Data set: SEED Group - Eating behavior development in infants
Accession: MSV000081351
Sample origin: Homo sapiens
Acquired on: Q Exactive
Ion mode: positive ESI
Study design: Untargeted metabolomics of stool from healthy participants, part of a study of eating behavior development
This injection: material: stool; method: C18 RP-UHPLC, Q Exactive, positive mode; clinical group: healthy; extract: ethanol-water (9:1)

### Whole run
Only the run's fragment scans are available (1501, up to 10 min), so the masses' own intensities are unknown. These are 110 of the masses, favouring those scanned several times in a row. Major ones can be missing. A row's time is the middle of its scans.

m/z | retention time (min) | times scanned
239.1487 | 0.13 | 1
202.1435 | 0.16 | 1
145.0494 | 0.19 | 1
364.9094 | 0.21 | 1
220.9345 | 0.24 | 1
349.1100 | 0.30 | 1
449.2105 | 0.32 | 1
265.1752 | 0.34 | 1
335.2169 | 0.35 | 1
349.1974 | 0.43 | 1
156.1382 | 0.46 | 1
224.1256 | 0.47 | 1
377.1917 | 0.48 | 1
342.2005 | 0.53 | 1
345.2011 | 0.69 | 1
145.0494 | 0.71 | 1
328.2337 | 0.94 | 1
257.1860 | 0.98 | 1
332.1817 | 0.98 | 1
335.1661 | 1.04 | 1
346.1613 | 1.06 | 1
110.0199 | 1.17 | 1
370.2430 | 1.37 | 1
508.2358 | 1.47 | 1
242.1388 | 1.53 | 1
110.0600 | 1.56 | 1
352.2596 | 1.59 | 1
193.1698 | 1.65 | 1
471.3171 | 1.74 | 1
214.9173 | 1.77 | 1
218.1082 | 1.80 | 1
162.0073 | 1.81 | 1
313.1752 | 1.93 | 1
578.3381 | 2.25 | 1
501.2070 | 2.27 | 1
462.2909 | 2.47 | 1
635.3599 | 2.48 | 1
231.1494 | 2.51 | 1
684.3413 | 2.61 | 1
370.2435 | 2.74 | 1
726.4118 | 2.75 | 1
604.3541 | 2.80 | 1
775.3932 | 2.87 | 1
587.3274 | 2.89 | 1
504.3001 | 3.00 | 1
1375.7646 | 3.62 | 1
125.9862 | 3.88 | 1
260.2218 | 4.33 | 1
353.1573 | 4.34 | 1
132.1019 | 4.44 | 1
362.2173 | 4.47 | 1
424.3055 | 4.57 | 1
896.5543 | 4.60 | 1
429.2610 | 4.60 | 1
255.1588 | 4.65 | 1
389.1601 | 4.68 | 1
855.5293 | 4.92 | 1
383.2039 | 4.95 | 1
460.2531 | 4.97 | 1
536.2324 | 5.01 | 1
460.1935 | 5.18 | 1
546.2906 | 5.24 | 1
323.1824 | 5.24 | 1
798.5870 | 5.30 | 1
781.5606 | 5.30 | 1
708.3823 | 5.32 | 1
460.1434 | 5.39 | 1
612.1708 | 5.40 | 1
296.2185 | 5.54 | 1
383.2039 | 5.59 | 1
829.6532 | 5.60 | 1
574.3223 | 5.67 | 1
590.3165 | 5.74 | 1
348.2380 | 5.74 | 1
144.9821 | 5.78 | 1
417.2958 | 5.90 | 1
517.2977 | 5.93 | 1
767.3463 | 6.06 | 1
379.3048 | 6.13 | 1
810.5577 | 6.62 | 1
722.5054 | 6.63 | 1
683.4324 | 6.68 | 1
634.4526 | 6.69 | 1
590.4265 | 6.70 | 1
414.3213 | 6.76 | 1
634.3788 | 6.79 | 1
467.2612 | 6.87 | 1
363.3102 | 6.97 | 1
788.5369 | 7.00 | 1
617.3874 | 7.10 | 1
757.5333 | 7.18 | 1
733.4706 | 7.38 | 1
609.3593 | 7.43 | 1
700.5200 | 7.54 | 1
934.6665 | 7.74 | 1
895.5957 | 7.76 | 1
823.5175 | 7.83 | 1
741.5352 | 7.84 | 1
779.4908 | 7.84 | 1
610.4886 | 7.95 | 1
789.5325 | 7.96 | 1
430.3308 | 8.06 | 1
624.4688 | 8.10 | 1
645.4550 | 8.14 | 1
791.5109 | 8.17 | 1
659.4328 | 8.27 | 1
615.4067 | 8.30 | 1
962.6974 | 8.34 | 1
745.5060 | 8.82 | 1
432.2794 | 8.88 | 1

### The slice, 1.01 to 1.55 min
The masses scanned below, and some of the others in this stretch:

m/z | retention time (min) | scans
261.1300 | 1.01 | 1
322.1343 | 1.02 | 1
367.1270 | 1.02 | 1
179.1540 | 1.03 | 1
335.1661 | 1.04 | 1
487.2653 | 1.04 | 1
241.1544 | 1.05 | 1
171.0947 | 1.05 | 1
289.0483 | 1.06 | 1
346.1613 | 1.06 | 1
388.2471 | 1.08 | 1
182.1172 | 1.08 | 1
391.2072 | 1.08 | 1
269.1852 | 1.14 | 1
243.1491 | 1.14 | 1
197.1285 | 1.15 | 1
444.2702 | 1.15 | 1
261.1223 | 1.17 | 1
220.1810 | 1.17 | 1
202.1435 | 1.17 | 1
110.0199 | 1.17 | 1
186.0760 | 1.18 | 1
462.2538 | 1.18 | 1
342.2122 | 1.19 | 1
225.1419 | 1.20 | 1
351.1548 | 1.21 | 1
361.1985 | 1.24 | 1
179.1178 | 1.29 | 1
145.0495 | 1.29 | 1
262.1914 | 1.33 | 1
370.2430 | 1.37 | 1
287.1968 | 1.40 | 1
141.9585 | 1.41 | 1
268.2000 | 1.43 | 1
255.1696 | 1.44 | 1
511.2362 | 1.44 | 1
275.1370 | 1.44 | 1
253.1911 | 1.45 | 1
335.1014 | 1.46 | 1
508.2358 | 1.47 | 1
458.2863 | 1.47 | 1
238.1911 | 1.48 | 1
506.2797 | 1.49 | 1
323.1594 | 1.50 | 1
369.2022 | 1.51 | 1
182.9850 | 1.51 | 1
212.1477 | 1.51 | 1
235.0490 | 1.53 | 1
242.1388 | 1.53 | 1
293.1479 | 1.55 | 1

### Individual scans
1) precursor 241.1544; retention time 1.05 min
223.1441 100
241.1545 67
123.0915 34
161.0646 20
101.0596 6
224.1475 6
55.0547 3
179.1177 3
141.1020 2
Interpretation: Likely formula C12H20N2O3 ([M+H]+, ion C12H21N2O3+).
Peaks:
101.0596 C5H9O2+
123.0915 C7H11N2+
223.1441 C12H19N2O2+
241.1545 C12H21N2O3+ precursor

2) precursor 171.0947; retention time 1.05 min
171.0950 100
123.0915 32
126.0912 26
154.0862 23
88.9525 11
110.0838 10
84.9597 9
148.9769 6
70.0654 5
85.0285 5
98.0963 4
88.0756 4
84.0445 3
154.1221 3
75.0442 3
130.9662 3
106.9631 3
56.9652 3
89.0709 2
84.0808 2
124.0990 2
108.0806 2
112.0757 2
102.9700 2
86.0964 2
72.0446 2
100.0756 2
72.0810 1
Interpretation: Best ion formula, uncertain: C8H15N2S+.

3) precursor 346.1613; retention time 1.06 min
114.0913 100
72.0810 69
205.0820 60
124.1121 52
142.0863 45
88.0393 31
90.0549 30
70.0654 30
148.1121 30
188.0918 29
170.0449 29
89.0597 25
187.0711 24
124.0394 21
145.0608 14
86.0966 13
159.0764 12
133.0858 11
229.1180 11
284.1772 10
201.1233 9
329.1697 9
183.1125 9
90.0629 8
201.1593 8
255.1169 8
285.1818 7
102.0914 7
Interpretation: Likely formula C14H23N3O7 ([M+H]+, ion C14H24N3O7+).
Possible structures for C14H23N3O7 [M+H]+ (probability):
0.12 CC(=O)NC(C(=O)NC(CC(=O)O)C(=O)NC(C)C(=O)O)C(C)C (in silico)
0.88 something else
Peaks:
70.0654 C4H8N+
72.0810 C4H10N+
86.0966 C5H12N+
88.0393 C3H6NO2+
89.0597 C4H9O2+
90.0549 C3H8NO2+
102.0914 C5H12NO+
114.0913 C6H12NO+
124.0394 C6H6NO2+
124.1121 C8H14N+
142.0863 C7H12NO2+
145.0608 C5H9N2O3+
148.1121 C10H14N+
159.0764 C6H11N2O3+
170.0449 C7H8NO4+
183.1125 C9H15N2O2+
187.0711 C7H11N2O4+
188.0918 C8H14NO4+
201.1233 C9H17N2O3+
201.1593 C10H21N2O2+
205.0820 C7H13N2O5+
229.1180 C10H17N2O4+

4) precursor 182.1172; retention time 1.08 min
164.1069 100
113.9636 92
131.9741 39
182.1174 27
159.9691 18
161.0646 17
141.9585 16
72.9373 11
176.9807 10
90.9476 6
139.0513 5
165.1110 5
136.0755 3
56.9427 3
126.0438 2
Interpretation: Best ion formula, uncertain: C10H16NO2+. Some main peaks are unassigned, so the spectrum may be mixed.

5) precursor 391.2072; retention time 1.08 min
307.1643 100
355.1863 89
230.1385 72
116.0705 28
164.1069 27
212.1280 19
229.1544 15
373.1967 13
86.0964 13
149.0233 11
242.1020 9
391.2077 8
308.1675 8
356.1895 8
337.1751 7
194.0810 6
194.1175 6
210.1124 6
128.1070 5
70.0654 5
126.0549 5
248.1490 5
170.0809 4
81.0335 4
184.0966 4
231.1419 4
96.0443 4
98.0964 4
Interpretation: Likely formula C17H30N2O8 ([M+H]+, ion C17H31N2O8+). Likely class: Carboxylic acids and derivatives.
Possible structures for C17H30N2O8 [M+H]+ (probability):
0.15 CC(C)CC(NCC(=O)C(O)C(O)C(O)CO)C(=O)N1CCCC1C(=O)O (in silico)
0.85 something else
Peaks:
70.0654 C4H8N+
81.0335 C5H5O+
86.0964 C5H12N+
96.0443 C5H6NO+
116.0705 C5H10NO2+
126.0549 C6H8NO2+
128.1070 C7H14NO+
149.0233 C8H5O3+
164.1069 C10H14NO+
170.0809 C8H12NO3+
184.0966 C9H14NO3+
194.0810 C10H12NO3+
194.1175 C11H16NO2+
210.1124 C11H16NO3+
212.1280 C11H18NO3+
229.1544 C11H21N2O3+
230.1385 C11H20NO4+
242.1020 C11H16NO5+
248.1490 C11H22NO5+
307.1643 C16H23N2O4+
337.1751 C17H25N2O5+
355.1863 C17H27N2O6+
373.1967 C17H29N2O7+
391.2077 C17H31N2O8+ precursor

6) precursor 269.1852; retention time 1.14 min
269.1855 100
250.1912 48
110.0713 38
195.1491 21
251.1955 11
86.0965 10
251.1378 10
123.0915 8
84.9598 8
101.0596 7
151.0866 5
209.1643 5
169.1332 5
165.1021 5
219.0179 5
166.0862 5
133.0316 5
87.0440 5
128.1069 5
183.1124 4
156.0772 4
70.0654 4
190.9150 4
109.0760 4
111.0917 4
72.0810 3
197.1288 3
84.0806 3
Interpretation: Precursor loses C2H4O2 to 209.1643. Low-mass fragments fit 165.1021 C9H13N2O+, 151.0866 C8H11N2O+, 128.1069 C7H14NO+, 123.0915 C7H11N2+, 111.0917 C6H11N2+, 109.0760 C6H9N2+, 101.0596 C5H9O2+, 87.0440 C4H7O2+, 86.0965 C5H12N+, 84.0806 C5H10N+, 72.0810 C4H10N+, 70.0654 C4H8N+. Often a marker: 86.0965 (leucine or isoleucine immonium); isomers are possible. No formula scored well. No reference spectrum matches.

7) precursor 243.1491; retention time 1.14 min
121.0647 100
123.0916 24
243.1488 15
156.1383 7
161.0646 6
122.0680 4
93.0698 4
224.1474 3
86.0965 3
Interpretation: The ion is C15H19N2O+.
Peaks:
93.0698 C7H9+
121.0647 C8H9O+
123.0916 C7H11N2+
243.1488 C15H19N2O+ precursor

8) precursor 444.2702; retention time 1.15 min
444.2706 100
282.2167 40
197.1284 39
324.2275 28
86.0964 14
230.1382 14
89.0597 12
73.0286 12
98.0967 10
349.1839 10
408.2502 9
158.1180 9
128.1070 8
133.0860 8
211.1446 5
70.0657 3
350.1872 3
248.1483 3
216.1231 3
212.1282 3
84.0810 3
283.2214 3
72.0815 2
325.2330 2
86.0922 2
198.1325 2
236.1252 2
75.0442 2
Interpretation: Best ion formula, uncertain: C21H38N3O7+.
Peaks:
70.0657 C4H8N+
72.0815 C4H10N+
73.0286 C3H5O2+
75.0442 C3H7O2+
84.0810 C5H10N+
86.0964 C5H12N+
89.0597 C4H9O2+
98.0967 C6H12N+
128.1070 C7H14NO+
158.1180 C8H16NO2+
197.1284 C10H17N2O2+
211.1446 C11H19N2O2+
212.1282 C11H18NO3+
216.1231 C10H18NO4+
230.1382 C11H20NO4+
248.1483 C11H22NO5+
282.2167 C15H28N3O2+
324.2275 C17H30N3O3+
408.2502 C21H34N3O5+
444.2706 C21H38N3O7+ precursor

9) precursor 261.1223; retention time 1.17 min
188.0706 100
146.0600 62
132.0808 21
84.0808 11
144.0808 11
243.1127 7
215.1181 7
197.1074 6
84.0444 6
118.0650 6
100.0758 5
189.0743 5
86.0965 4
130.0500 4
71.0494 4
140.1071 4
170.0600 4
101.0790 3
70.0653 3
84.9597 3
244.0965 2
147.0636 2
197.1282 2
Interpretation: Level 3: related to the [M+H]+ ion of a known compound, CCC(C)C(NC(Cc1c[nH]c2ccccc12)C(=O)O)C(=O)O, with -C3H6O (-58.0419 Da). Formula C14H16N2O3, [M+H]+. The formula is firmer than the structure.
Peaks:
84.0444 C4H6NO+
86.0965 C5H12N+
118.0650 C8H8N+
132.0808 C9H10N+
144.0808 C10H10N+
146.0600 C9H8NO+
170.0600 C11H8NO+
188.0706 C11H10NO2+
215.1181 C13H15N2O+

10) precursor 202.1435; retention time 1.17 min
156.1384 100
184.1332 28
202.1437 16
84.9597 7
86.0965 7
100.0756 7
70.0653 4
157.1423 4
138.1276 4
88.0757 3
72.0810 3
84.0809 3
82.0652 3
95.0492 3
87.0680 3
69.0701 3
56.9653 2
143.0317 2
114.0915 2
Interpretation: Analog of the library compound (CCC(C)C(NCC(C)O)C(=O)O); mass difference +12.0000, +C. Ion C10H20NO3+, neutral C10H19NO3. The scaffold is a hypothesis.
Peaks:
69.0701 C5H9+
70.0653 C4H8N+
82.0652 C5H8N+
86.0965 C5H12N+
114.0915 C6H12NO+
138.1276 C9H16N+
156.1384 C9H18NO+
184.1332 C10H18NO2+
202.1437 C10H20NO3+ precursor

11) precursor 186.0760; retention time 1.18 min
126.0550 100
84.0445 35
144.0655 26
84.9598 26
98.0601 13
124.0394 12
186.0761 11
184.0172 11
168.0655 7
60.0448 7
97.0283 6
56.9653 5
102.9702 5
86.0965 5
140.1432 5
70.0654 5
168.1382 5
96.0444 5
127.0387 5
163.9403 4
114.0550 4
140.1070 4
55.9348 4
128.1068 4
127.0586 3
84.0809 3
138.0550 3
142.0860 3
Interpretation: The ion is C8H12NO4+.
Possible structures for C8H13NO5 [M+H-H2O]+ (probability):
0.17 CC(=O)NC1C2OCC(O2)C(O)C1O
0.83 something else
Peaks:
60.0448 C2H6NO+
70.0654 C4H8N+
84.0445 C4H6NO+
86.0965 C5H12N+
96.0444 C5H6NO+
97.0283 C5H5O2+
98.0601 C5H8NO+
114.0550 C5H8NO2+
124.0394 C6H6NO2+
126.0550 C6H8NO2+
127.0387 C6H7O3+
144.0655 C6H10NO3+
168.0655 C8H10NO3+
186.0761 C8H12NO4+ precursor

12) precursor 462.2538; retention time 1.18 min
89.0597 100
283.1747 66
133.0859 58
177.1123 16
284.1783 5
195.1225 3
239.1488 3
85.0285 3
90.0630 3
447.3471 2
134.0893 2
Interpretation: Likely formula C18H36O12 ([M+NH4]+, ion C18H40NO12+). Likely class: Organooxygen compounds.
Possible structures for C18H36O12 [M+NH4]+ (probability):
0.20 OCCOCCOCCOCCOCCOCCOC1OC(CO)C(O)C(O)C1O (in silico)
0.80 something else
Peaks:
89.0597 C4H9O2+
177.1123 C8H17O4+
283.1747 C12H27O7+

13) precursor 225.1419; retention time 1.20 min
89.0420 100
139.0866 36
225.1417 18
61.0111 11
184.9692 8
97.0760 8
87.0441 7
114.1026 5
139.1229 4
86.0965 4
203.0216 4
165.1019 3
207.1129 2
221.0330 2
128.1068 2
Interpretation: Likely formula C12H20N2S ([M+H]+, ion C12H21N2S+).
Peaks:
61.0111 C2H5S+
89.0420 C4H9S+
97.0760 C5H9N2+
225.1417 C12H21N2S+ precursor

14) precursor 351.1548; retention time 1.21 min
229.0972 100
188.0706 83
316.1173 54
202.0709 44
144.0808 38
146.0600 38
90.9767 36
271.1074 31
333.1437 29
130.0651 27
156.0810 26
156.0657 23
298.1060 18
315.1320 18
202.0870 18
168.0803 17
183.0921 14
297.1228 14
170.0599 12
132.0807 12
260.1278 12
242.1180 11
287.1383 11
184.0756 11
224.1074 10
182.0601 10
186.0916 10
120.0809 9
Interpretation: Likely formula C17H22N2O6 ([M+H]+, ion C17H23N2O6+).
Peaks:
120.0809 C8H10N+
130.0651 C9H8N+
132.0807 C9H10N+
144.0808 C10H10N+
146.0600 C9H8NO+
156.0657 C7H10NO3+
156.0810 C11H10N+
168.0803 C12H10N+
170.0599 C11H8NO+
182.0601 C12H8NO+
183.0921 C12H11N2+
184.0756 C12H10NO+
186.0916 C12H12NO+
188.0706 C11H10NO2+
202.0709 C8H12NO5+
202.0870 C12H12NO2+
224.1074 C15H14NO+
229.0972 C13H13N2O2+
242.1180 C15H16NO2+
260.1278 C15H18NO3+
271.1074 C15H15N2O3+
287.1383 C16H19N2O3+
297.1228 C17H17N2O3+
298.1060 C17H16NO4+
316.1173 C17H18NO5+
333.1437 C17H21N2O5+

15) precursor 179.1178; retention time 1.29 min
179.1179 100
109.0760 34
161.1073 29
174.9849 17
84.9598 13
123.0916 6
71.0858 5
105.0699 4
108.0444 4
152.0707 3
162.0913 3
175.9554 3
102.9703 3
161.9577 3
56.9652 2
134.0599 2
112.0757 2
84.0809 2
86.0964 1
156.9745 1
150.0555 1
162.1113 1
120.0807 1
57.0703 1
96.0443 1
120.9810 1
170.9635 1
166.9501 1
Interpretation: The ion is C10H15N2O+.
Peaks:
71.0858 C5H11+
84.0809 C5H10N+
86.0964 C5H12N+
105.0699 C8H9+
108.0444 C6H6NO+
109.0760 C6H9N2+
112.0757 C6H10NO+
123.0916 C7H11N2+
134.0599 C8H8NO+
161.1073 C10H13N2+
162.0913 C10H12NO+
179.1179 C10H15N2O+ precursor

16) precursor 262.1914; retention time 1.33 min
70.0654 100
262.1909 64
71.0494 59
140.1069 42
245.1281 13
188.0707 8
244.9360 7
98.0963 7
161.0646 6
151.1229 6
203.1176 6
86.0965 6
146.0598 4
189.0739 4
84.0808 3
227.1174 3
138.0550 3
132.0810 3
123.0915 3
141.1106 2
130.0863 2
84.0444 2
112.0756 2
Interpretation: Low-mass fragments fit 151.1229 C9H15N2+, 140.1069 C8H14NO+, 98.0963 C6H12N+, 86.0965 C5H12N+, 71.0494 C4H7O+, 70.0654 C4H8N+. Often a marker: 70.0654 (proline immonium); isomers are possible. Tentative formulas, best first: C15H24N3O+ 0.48. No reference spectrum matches.

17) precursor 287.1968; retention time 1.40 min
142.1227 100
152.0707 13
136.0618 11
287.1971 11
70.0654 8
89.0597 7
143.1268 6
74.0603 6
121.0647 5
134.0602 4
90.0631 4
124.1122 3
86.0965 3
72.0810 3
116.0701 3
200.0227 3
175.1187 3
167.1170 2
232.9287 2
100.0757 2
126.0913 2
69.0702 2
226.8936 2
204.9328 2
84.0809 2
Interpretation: Low-mass fragments fit 142.1227 C8H16NO+, 136.0618 C5H6N5+, 121.0647 C8H9O+, 89.0597 C4H9O2+, 74.0603 C3H8NO+, 70.0654 C4H8N+. Tentative formulas, best first: C14H27N2O4+ 0.22. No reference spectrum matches. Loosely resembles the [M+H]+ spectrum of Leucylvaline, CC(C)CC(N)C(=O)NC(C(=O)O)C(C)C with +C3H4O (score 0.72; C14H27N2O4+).

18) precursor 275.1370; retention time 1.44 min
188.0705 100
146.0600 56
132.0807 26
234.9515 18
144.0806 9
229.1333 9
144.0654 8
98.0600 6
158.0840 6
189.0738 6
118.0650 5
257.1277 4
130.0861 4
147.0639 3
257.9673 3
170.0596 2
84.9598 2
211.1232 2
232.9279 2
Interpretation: [M+H]+ of C15H18N2O3; a weak lead is 3-(1H-indol-3-yl)-2-(2-methylpropanamido)propanoic acid, CC(C)C(=O)NC(Cc1c[nH]c2ccccc12)C(=O)O or something close to it. Likely class: Indoles and derivatives.
Peaks:
98.0600 C5H8NO+
118.0650 C8H8N+
132.0807 C9H10N+
144.0654 C6H10NO3+
144.0806 C10H10N+
146.0600 C9H8NO+
188.0705 C11H10NO2+
229.1333 C14H17N2O+

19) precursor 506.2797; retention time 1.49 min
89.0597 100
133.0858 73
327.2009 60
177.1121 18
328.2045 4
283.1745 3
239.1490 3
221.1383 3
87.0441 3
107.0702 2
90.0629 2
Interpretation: Likely formula C20H40O13 ([M+NH4]+, ion C20H44NO13+). Likely class: Organooxygen compounds.
Possible structures for C20H40O13 [M+NH4]+ (probability):
0.20 OCCOCCOCCOCCOCCOCCOCCOC1OC(CO)C(O)C(O)C1O (in silico)
0.80 something else
Peaks:
89.0597 C4H9O2+
177.1121 C8H17O4+
327.2009 C14H31O8+

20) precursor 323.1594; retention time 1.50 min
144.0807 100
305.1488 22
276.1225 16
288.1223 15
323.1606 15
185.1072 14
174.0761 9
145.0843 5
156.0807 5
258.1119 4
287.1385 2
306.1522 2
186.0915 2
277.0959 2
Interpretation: Likely formula C16H22N2O5 ([M+H]+, ion C16H23N2O5+).
Possible structures for C16H22N2O5 [M+H]+ (probability):
0.07 OCC1OC(O)C(NCCc2c[nH]c3ccccc23)C(O)C1O (in silico)
0.06 NCCc1cn(C2OC(CO)C(O)C(O)C2O)c2ccccc12
0.03 OCC1OC(NCCc2c[nH]c3ccccc23)C(O)C(O)C1O (in silico)
0.84 something else
Peaks:
144.0807 C10H10N+
156.0807 C11H10N+
174.0761 C7H12NO4+
185.1072 C12H13N2+
258.1119 C15H16NO3+
276.1225 C15H18NO4+
288.1223 C16H18NO4+
305.1488 C16H21N2O4+
323.1606 C16H23N2O5+ precursor

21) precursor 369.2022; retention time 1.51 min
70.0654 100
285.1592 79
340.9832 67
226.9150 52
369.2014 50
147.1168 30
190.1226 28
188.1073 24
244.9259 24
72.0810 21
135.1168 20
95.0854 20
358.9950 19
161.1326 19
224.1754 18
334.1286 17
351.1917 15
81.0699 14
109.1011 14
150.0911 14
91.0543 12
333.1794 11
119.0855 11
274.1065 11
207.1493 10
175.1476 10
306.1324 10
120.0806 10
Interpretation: Likely formula C18H28N2O6 ([M+H]+, ion C18H29N2O6+).
Peaks:
70.0654 C4H8N+
72.0810 C4H10N+
81.0699 C6H9+
91.0543 C7H7+
95.0854 C7H11+
109.1011 C8H13+
119.0855 C9H11+
120.0806 C8H10N+
135.1168 C10H15+
147.1168 C11H15+
150.0911 C9H12NO+
161.1326 C12H17+
175.1476 C13H19+
188.1073 C12H14NO+
190.1226 C12H16NO+
207.1493 C12H19N2O+
274.1065 C15H16NO4+
285.1592 C17H21N2O2+
306.1324 C16H20NO5+
333.1794 C18H25N2O4+
351.1917 C18H27N2O5+
369.2014 C18H29N2O6+ precursor

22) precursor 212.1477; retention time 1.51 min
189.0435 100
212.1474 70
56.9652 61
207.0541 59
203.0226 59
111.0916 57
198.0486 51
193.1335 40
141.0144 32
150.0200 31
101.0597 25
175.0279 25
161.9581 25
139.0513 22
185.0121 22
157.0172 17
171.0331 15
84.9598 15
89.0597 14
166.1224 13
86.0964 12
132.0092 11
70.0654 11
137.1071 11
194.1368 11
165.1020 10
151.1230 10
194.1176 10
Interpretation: Low-mass fragments fit 86.0964 C5H12N+, 70.0654 C4H8N+. No formula scored well. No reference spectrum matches.

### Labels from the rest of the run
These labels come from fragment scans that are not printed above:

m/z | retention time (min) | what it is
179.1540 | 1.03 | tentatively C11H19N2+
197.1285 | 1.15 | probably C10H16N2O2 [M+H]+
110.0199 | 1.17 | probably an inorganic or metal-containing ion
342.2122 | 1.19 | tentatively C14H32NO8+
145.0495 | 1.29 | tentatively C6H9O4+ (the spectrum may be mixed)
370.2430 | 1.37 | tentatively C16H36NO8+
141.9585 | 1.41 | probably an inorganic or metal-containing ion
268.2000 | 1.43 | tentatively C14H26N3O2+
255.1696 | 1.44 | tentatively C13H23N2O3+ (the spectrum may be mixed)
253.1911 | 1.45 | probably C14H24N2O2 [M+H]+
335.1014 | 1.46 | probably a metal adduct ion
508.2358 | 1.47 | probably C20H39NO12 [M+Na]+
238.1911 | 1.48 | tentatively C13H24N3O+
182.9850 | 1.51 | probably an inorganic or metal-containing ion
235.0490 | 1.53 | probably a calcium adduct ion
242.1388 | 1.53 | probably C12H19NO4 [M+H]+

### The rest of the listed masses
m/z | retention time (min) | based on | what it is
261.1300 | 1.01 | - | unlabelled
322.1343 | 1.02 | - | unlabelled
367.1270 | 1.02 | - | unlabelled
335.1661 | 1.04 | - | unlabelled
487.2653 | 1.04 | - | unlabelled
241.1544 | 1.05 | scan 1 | probably C12H20N2O3 [M+H]+
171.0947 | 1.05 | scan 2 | tentatively C8H15N2S+
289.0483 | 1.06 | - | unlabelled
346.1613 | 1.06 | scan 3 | probably C14H23N3O7 [M+H]+
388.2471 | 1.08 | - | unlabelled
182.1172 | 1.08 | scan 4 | tentatively C10H16NO2+ (the spectrum may be mixed)
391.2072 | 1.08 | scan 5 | probably C17H30N2O8 [M+H]+
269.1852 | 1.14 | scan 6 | unlabelled
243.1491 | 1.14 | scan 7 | C15H19N2O+
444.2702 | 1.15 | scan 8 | tentatively C21H38N3O7+
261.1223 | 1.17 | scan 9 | probably C14H16N2O3 [M+H]+
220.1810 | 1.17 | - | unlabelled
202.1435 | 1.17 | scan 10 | C10H20NO3+
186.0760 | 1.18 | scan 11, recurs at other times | C8H12NO4+ (perhaps background, or a peak's tail)
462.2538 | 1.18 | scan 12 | probably C18H36O12 [M+NH4]+
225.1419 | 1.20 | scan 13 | probably C12H20N2S [M+H]+
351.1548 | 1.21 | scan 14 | probably C17H22N2O6 [M+H]+
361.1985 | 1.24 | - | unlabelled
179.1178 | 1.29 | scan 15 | C10H15N2O+
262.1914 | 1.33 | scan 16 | unlabelled
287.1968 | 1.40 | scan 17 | unlabelled
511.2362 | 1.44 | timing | probably [M+Na]+ of the molecule that gives 506.2797 (C20H40O13)
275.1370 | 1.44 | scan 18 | tentatively 3-(1H-indol-3-yl)-2-(2-methylpropanamido)propanoic acid or an isomer, C15H18N2O3 [M+H]+
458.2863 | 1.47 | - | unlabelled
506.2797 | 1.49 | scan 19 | probably C20H40O13 [M+NH4]+
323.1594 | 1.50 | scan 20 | probably C16H22N2O5 [M+H]+
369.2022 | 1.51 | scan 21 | probably C18H28N2O6 [M+H]+
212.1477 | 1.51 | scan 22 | unlabelled
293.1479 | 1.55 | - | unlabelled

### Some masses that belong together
- At 1.49 min, 2 masses probably come from one molecule, C20H40O13: 506.2797 [M+NH4]+ and 511.2362 [M+Na]+.